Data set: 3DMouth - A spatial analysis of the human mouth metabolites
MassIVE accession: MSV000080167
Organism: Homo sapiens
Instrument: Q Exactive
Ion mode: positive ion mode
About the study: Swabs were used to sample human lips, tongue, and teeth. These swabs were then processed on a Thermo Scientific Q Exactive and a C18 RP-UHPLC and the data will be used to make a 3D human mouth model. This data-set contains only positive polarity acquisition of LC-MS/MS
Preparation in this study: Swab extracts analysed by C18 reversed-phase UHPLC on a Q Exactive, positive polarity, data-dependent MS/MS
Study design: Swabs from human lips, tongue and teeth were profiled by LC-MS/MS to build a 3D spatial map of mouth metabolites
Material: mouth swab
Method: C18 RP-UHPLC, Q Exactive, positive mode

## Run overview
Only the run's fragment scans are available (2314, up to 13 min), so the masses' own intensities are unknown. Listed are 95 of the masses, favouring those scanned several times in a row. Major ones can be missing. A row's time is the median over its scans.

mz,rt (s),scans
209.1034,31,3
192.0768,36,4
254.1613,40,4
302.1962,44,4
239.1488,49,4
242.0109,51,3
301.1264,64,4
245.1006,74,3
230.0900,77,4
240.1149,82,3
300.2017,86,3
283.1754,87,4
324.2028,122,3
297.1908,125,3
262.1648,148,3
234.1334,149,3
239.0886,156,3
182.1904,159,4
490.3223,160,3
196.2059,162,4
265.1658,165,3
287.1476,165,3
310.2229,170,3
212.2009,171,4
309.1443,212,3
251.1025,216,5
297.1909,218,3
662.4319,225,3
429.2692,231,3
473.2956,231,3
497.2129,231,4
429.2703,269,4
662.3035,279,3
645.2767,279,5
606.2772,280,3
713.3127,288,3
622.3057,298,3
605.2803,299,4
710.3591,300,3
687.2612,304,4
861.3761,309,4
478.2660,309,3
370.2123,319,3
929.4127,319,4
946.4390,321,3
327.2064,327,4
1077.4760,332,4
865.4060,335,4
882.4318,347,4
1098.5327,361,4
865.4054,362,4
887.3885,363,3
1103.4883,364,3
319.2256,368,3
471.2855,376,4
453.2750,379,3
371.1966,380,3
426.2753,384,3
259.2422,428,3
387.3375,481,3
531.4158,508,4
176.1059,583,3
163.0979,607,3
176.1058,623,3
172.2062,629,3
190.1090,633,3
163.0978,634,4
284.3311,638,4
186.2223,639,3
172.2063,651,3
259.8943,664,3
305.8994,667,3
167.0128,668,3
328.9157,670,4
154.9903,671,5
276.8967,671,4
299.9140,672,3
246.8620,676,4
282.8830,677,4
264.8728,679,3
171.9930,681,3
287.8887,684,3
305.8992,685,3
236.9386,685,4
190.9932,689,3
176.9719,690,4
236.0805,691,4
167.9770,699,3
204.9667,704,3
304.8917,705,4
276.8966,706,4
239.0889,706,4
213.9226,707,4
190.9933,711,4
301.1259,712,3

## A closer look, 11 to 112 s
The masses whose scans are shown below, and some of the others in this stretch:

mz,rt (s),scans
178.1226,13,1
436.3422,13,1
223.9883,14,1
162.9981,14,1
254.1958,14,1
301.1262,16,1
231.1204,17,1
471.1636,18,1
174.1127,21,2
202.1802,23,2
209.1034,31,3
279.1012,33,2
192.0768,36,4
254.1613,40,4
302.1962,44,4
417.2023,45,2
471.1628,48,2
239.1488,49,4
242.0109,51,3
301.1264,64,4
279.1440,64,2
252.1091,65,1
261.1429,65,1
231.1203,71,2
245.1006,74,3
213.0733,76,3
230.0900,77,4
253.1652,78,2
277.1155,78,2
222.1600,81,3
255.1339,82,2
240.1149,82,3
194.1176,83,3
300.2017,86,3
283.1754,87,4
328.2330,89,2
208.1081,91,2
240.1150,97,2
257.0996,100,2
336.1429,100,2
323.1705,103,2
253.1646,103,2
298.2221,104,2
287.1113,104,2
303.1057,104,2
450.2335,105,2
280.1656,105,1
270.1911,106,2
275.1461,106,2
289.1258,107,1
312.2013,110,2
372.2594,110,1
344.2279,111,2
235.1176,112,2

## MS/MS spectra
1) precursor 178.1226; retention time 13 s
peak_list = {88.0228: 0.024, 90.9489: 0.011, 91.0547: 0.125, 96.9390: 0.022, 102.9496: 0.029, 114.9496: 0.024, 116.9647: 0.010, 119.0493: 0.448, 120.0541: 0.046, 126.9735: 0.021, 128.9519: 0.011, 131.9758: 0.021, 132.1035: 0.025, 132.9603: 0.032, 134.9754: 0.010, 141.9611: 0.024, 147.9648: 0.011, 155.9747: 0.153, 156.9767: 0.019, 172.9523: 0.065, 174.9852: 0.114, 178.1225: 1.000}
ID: Tentative composition C11H16NO+. Estimated probability 0.87.
Assigned peaks: 91.0547: C7H7+ (C4H9NO lost); 119.0493: C8H7O+ (C3H9N lost); 178.1225: C11H16NO+ (precursor)

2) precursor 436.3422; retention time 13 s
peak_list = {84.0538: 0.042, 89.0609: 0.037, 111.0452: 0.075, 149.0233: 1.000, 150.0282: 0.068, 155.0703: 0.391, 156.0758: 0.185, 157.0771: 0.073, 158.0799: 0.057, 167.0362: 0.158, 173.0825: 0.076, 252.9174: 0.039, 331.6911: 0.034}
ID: C26H46NO4+; most likely C26H42O4 as [M+NH4]+. No structure assigned. Estimated probability 0.78. Class: Benzene and substituted derivatives. A better scan would help confirm this.
Possible structures for C26H42O4 [M+NH4]+ (probability): Dinonyl phthalate, CCCCCCCCCOC(=O)c1ccccc1C(=O)OCCCCCCCCC: 7%; dinonan-2-yl benzene-1,3-dicarboxylate, CCCCCCCC(C)OC(=O)c1cccc(C(=O)OC(C)CCCCCCC)c1: 3%; not listed: 90%
Assigned peaks: 111.0452: C6H7O2+; 149.0233: C8H5O3+; 167.0362: C8H7O4+; 173.0825: C8H13O4+

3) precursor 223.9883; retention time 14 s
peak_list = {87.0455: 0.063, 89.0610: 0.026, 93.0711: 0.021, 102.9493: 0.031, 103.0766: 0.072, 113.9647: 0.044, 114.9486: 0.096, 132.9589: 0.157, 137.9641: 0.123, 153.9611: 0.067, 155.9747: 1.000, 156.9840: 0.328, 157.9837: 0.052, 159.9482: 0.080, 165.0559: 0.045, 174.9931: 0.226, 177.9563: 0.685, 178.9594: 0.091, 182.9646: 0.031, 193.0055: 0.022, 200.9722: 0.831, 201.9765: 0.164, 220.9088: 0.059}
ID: Reads as inorganic or metal-containing ion. Estimated probability 0.80.

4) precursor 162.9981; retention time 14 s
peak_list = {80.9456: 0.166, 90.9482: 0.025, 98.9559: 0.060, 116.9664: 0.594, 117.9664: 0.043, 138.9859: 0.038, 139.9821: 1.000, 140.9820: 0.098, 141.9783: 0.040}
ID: Reads as inorganic or metal-containing ion. Estimated probability 0.80.

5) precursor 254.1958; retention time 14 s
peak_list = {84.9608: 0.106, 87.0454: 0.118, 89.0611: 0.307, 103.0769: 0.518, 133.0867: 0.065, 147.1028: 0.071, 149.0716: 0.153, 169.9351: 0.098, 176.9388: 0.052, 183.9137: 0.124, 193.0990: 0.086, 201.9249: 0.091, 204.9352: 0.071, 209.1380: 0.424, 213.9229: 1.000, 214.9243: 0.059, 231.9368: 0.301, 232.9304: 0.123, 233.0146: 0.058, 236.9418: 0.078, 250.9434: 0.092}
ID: Tentative composition C11H28NO5+. Much of the strong signal is not assigned to this ion.

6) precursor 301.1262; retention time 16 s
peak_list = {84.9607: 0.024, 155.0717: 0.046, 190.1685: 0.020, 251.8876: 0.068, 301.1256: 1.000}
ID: Tentative composition C12H22NaO7+. A better scan would help confirm this.

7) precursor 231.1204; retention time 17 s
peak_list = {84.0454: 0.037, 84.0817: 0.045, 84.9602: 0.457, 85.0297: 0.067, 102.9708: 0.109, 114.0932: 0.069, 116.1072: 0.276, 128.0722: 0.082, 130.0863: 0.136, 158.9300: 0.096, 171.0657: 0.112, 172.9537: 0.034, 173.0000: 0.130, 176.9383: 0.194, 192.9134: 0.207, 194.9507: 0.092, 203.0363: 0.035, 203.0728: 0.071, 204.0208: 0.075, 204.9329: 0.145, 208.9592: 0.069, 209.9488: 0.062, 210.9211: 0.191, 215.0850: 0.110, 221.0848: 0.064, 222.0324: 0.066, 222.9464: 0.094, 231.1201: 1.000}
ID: Tentative composition C9H20NaO5+. A better scan would help confirm this. Much of the strong signal is not assigned to this ion.

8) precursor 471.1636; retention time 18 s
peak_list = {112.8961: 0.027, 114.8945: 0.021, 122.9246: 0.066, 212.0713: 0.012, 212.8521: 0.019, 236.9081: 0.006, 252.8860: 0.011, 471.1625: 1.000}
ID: Composition C20H32KO10+; not identified further. Another ion of the same compound would help confirm this.

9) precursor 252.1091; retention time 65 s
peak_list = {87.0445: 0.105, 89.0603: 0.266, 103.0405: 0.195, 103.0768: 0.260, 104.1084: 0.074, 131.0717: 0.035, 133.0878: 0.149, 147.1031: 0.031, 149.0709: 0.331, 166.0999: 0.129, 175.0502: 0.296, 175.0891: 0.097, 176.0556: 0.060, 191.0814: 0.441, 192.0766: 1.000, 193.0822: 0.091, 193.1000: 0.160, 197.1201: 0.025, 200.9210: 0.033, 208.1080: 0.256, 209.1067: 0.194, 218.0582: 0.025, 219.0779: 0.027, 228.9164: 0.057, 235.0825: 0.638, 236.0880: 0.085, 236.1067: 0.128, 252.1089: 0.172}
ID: C10H14N5O3+; most likely C10H13N5O3 as [M+H]+. No structure assigned. Estimated probability 0.87.
Assigned peaks: 87.0445: C4H7O2+; 89.0603: C4H9O2+; 103.0405: C4H7O3+; 103.0768: C5H11O2+; 149.0709: C8H9N2O+; 166.0999: C8H12N3O+ (C2H2N2O2 lost); 175.0502: C9H7N2O2+ (CH7N3O lost); 192.0766: C9H10N3O2+ (CH4N2O lost); 235.0825: C10H11N4O3+ (NH3 lost); 252.1089: C10H14N5O3+ (precursor)

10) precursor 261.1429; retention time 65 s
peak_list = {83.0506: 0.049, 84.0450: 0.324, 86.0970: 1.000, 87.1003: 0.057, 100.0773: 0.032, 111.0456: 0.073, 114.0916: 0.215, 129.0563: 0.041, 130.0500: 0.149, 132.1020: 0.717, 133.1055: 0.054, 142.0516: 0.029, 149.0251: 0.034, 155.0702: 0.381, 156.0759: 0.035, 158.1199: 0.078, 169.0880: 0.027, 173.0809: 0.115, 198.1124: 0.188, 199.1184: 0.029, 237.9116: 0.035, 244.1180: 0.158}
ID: [M+H]+ of C11H20N2O5. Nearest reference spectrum gamma-Glutamylleucine, CC(C)CC(NC(=O)CCC(N)C(=O)O)C(=O)O; the fit is partial, so an isomer is as likely. (Organic acids and derivatives / Carboxylic acids and derivatives).
Assigned peaks: 84.0450: C4H6NO+; 86.0970: C5H12N+; 130.0500: C5H8NO3+; 132.1020: C6H14NO2+; 142.0516: C6H8NO3+; 169.0880: C9H13O3+ (C2H8N2O2 lost); 198.1124: C10H16NO3+ (CH5NO2 lost); 244.1180: C11H18NO5+ (NH3 lost)

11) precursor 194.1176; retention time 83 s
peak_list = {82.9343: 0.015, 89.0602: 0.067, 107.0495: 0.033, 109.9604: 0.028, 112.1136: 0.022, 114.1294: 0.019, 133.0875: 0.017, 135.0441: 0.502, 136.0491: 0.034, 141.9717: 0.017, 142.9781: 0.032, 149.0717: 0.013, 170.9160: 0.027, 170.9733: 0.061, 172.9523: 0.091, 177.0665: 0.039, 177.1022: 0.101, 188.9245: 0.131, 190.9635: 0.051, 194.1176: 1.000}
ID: Composition C11H16NO2+; not identified further. Estimated probability 0.99.
Assigned peaks: 107.0495: C7H7O+ (C4H9NO lost); 112.1136: C7H14N+ (C4H2O2 lost); 135.0441: C8H7O2+ (C3H9N lost); 194.1176: C11H16NO2+ (precursor)

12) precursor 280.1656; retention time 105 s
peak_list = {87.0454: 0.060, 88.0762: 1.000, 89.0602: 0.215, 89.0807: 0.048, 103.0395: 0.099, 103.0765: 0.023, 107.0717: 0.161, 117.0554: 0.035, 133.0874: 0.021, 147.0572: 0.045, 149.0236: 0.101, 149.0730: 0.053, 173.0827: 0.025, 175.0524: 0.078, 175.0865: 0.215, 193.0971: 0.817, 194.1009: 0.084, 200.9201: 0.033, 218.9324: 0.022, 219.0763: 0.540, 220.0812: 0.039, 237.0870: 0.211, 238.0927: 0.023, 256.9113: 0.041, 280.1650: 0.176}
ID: Tentative composition C14H22N3O3+. Estimated probability 0.52.
Assigned peaks: 87.0454: C4H7O2+; 88.0762: C4H10NO+; 103.0395: C4H7O3+; 107.0717: C4H11O3+; 147.0572: C8H7N2O+; 149.0236: C8H5O3+; 149.0730: C8H9N2O+; 175.0865: C10H11N2O+; 193.0971: C10H13N2O2+ (C4H9NO lost); 280.1650: C14H22N3O3+ (precursor)

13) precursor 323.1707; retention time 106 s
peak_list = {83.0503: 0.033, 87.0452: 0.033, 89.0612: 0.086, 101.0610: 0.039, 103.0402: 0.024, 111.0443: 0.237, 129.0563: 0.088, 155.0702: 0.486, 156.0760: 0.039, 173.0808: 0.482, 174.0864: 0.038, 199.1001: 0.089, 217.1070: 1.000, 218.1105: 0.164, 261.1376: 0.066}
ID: [M+H]+ of C14H26O8, probably bis[2-(2-hydroxyethoxy)ethyl] hexanedioate, O=C(CCCCC(=O)OCCOCCO)OCCOCCO. Estimated probability 0.74. Class: Fatty Acyls.
Possible structures for C14H26O8 [M+H]+ (probability): bis[2-(2-hydroxyethoxy)ethyl] hexanedioate, O=C(CCCCC(=O)OCCOCCO)OCCOCCO: 74%; not listed: 26%
Assigned peaks: 89.0612: C4H9O2+ (*CCOCCO); 111.0443: C6H7O2+; 129.0563: C6H9O3+; 173.0808: C8H13O4+; 217.1070: C10H17O5+ (*C(=O)CCCCC(=O)OCCOCCO)

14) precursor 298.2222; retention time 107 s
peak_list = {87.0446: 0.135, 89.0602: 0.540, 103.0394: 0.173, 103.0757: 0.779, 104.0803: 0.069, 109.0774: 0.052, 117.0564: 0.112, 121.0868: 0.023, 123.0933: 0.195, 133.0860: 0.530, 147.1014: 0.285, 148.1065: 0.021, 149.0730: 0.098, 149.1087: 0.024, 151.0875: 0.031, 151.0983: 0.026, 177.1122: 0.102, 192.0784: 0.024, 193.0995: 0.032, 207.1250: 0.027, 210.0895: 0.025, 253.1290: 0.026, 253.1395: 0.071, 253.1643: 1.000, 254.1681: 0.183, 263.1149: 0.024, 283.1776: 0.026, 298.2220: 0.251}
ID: Tentative composition C13H32NO6+. Estimated probability 0.57.
Assigned peaks: 87.0446: C4H7O2+; 89.0602: C4H9O2+; 103.0394: C4H7O3+; 103.0757: C5H11O2+; 117.0564: C5H9O3+; 147.1014: C7H15O3+; 253.1643: C11H25O6+ (C2H7N lost); 298.2220: C13H32NO6+ (precursor)

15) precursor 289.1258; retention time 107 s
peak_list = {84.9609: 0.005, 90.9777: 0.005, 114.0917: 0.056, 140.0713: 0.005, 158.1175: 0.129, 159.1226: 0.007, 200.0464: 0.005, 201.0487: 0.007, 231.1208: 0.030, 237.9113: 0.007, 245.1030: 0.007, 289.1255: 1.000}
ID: Composition C11H22NaO7+; not identified further. Another ion of the same compound would help confirm this.

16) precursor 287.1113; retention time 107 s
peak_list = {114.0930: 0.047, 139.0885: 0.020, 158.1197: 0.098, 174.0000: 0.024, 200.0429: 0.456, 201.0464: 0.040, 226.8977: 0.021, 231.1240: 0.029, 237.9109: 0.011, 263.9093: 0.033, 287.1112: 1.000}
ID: C12H16N4NaO3+; most likely C12H16N4O3 as [M+Na]+. No structure assigned. Another ion of the same compound would help confirm this. Estimated probability 0.81.
Assigned peaks: 114.0930: C6H12NO+; 139.0885: C7H11N2O+; 200.0429: C8H7N3NaO2+ (C4H9NO lost); 287.1112: C12H16N4NaO3+ (precursor)

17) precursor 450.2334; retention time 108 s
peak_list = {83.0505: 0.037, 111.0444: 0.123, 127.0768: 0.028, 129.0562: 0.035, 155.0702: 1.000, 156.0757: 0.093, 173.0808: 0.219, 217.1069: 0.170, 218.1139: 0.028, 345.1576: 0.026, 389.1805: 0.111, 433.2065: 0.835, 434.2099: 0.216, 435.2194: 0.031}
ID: [M+NH4]+ of C20H32O10, probably 1,4,7,14,17,20-hexaoxacyclohexacosane-8,13,21,26-tetrone, O=C1CCCCC(=O)OCCOCCOC(=O)CCCCC(=O)OCCOCCO1. Estimated probability 0.74. Class: Carboxylic acids and derivatives.
Possible structures for C20H32O10 [M+NH4]+ (probability): 1,4,7,14,17,20-hexaoxacyclohexacosane-8,13,21,26-tetrone, O=C1CCCCC(=O)OCCOCCOC(=O)CCCCC(=O)OCCOCCO1: 74%; not listed: 26%
Assigned peaks: 111.0444: C6H7O2+; 173.0808: C8H13O4+; 217.1069: C10H17O5+; 389.1805: C18H29O9+ (C2H7NO lost); 433.2065: C20H33O10+ (NH3 lost)

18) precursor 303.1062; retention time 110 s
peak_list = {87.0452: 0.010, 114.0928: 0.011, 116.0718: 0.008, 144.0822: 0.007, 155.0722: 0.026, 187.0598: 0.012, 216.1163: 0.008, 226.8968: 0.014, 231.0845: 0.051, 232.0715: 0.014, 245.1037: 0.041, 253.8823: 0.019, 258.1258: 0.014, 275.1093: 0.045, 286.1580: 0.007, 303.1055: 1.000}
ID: Tentative composition C11H20NaO8+. Another ion of the same compound would help confirm this. Estimated probability 0.86.
Assigned peaks: 87.0452: C4H7O2+; 245.1037: C11H17O6+; 275.1093: C10H20NaO7+ (CO lost); 303.1055: C11H20NaO8+ (precursor)

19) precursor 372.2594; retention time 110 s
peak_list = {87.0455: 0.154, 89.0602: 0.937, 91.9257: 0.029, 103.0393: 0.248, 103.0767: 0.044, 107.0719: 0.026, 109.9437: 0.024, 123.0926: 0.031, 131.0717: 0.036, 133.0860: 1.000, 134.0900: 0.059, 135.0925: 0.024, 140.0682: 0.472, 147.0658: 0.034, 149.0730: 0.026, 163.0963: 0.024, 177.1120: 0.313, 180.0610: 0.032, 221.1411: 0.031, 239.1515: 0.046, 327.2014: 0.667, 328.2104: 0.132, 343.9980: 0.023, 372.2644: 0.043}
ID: C16H38NO8+; most likely C16H34O8 as [M+NH4]+. No structure assigned. Estimated probability 0.89. Class: Organooxygen compounds. A better scan would help confirm this.
Possible structures for C16H34O8 [M+NH4]+ (probability): CCOCCOCCOCCOCCOCCOCCOCCO: 16%; not listed: 84%
Assigned peaks: 87.0455: C4H7O2+; 89.0602: C4H9O2+; 103.0393: C4H7O3+; 103.0767: C5H11O2+; 177.1120: C8H17O4+; 239.1515: C10H23O6+; 327.2014: C14H31O8+ (C2H7N lost); 372.2644: C16H38NO8+ (precursor)

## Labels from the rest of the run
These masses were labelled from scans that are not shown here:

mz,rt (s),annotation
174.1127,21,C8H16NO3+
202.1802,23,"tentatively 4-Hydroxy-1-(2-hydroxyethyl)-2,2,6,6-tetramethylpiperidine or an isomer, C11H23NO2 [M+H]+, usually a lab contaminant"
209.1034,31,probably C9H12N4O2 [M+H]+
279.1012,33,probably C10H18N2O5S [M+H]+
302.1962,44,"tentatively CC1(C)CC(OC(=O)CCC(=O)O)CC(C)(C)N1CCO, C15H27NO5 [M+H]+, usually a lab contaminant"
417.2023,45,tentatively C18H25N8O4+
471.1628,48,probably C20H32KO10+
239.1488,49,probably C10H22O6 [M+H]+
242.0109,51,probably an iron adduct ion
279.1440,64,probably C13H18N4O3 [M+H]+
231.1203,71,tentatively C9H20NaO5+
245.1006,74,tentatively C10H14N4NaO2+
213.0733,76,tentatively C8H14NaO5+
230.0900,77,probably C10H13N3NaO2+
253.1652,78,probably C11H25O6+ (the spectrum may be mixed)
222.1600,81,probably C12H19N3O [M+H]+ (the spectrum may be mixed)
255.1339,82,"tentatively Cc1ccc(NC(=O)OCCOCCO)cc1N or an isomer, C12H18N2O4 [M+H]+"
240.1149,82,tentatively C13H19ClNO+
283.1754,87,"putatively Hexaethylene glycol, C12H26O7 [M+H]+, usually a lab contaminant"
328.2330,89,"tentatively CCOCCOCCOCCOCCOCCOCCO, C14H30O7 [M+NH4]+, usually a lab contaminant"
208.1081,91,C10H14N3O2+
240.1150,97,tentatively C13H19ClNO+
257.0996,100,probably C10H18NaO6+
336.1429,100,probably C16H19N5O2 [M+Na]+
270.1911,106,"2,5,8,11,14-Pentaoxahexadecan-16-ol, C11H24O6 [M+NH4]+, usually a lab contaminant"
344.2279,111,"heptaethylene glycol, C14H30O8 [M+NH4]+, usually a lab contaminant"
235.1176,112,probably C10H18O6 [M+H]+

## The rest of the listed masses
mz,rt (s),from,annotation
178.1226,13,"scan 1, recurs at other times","tentatively C11H16NO+ (perhaps background, or a peak's tail)"
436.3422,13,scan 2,probably C26H42O4 [M+NH4]+
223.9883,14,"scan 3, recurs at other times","probably an inorganic or metal-containing ion (perhaps background, or a peak's tail)"
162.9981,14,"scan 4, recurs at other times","probably an inorganic or metal-containing ion (perhaps background, or a peak's tail)"
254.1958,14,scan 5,tentatively C11H28NO5+ (the spectrum may be mixed)
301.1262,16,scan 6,tentatively C12H22NaO7+
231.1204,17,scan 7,tentatively C9H20NaO5+ (the spectrum may be mixed)
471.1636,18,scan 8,probably C20H32KO10+
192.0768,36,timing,probably [M+H-NH3]+ of the molecule that gives 209.1034 (C9H12N4O2)
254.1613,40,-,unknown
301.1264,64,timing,probably [M+Na]+ of the molecule that gives 279.1440 (C13H18N4O3)
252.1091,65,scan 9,probably C10H13N5O3 [M+H]+
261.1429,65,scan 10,"tentatively gamma-Glutamylleucine or an isomer, C11H20N2O5 [M+H]+"
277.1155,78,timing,probably [M+Na]+ of the molecule that gives 255.1339 (tentatively Cc1ccc(NC(=O)OCCOCCO)cc1N or an isomer)
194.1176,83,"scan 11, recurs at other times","C11H16NO2+ (perhaps background, or a peak's tail)"
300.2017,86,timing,"probably [M+NH4]+ of the molecule that gives 283.1754 (putatively Hexaethylene glycol), usually a lab contaminant"
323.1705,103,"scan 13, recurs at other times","likely bis[2-(2-hydroxyethoxy)ethyl] hexanedioate, C14H26O8 [M+H]+, usually a lab contaminant (perhaps background, or a peak's tail)"
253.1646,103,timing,"probably [M+H]+ of the molecule that gives 270.1911 (2,5,8,11,14-Pentaoxahexadecan-16-ol), usually a lab contaminant"
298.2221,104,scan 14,"tentatively C13H32NO6+, in a PEG-type series, so probably a contaminant"
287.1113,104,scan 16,probably C12H16N4O3 [M+Na]+
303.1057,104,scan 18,tentatively C11H20NaO8+
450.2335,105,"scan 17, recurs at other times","likely 1,4,7,14,17,20-hexaoxacyclohexacosane-8,13,21,26-tetrone, C20H32O10 [M+NH4]+, usually a lab contaminant (perhaps background, or a peak's tail)"
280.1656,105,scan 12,tentatively C14H22N3O3+
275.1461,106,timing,"probably [M+Na]+ of the molecule that gives 270.1911 (2,5,8,11,14-Pentaoxahexadecan-16-ol), usually a lab contaminant"
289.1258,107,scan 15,probably C11H22NaO7+
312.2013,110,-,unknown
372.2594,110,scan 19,probably C16H34O8 [M+NH4]+

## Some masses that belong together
- At 31 s, 2 masses probably come from one molecule, C9H12N4O2: 209.1034 [M+H]+ and 192.0768 [M+H-NH3]+.
- At 64 s, 2 masses probably come from one molecule, C13H18N4O3: 279.1440 [M+H]+ and 301.1264 [M+Na]+.
- At 82 s, 2 masses probably come from one molecule, tentatively Cc1ccc(NC(=O)OCCOCCO)cc1N or an isomer (C12H18N2O4): 255.1339 [M+H]+ and 277.1155 [M+Na]+.
- At 87 s, 2 masses probably come from one molecule, putatively Hexaethylene glycol (C12H26O7), usually a lab contaminant: 283.1754 [M+H]+ and 300.2017 [M+NH4]+.
- At 106 s, 3 masses probably come from one molecule, 2,5,8,11,14-Pentaoxahexadecan-16-ol (C11H24O6), usually a lab contaminant: 270.1911 [M+NH4]+, 253.1646 [M+H]+ and 275.1461 [M+Na]+.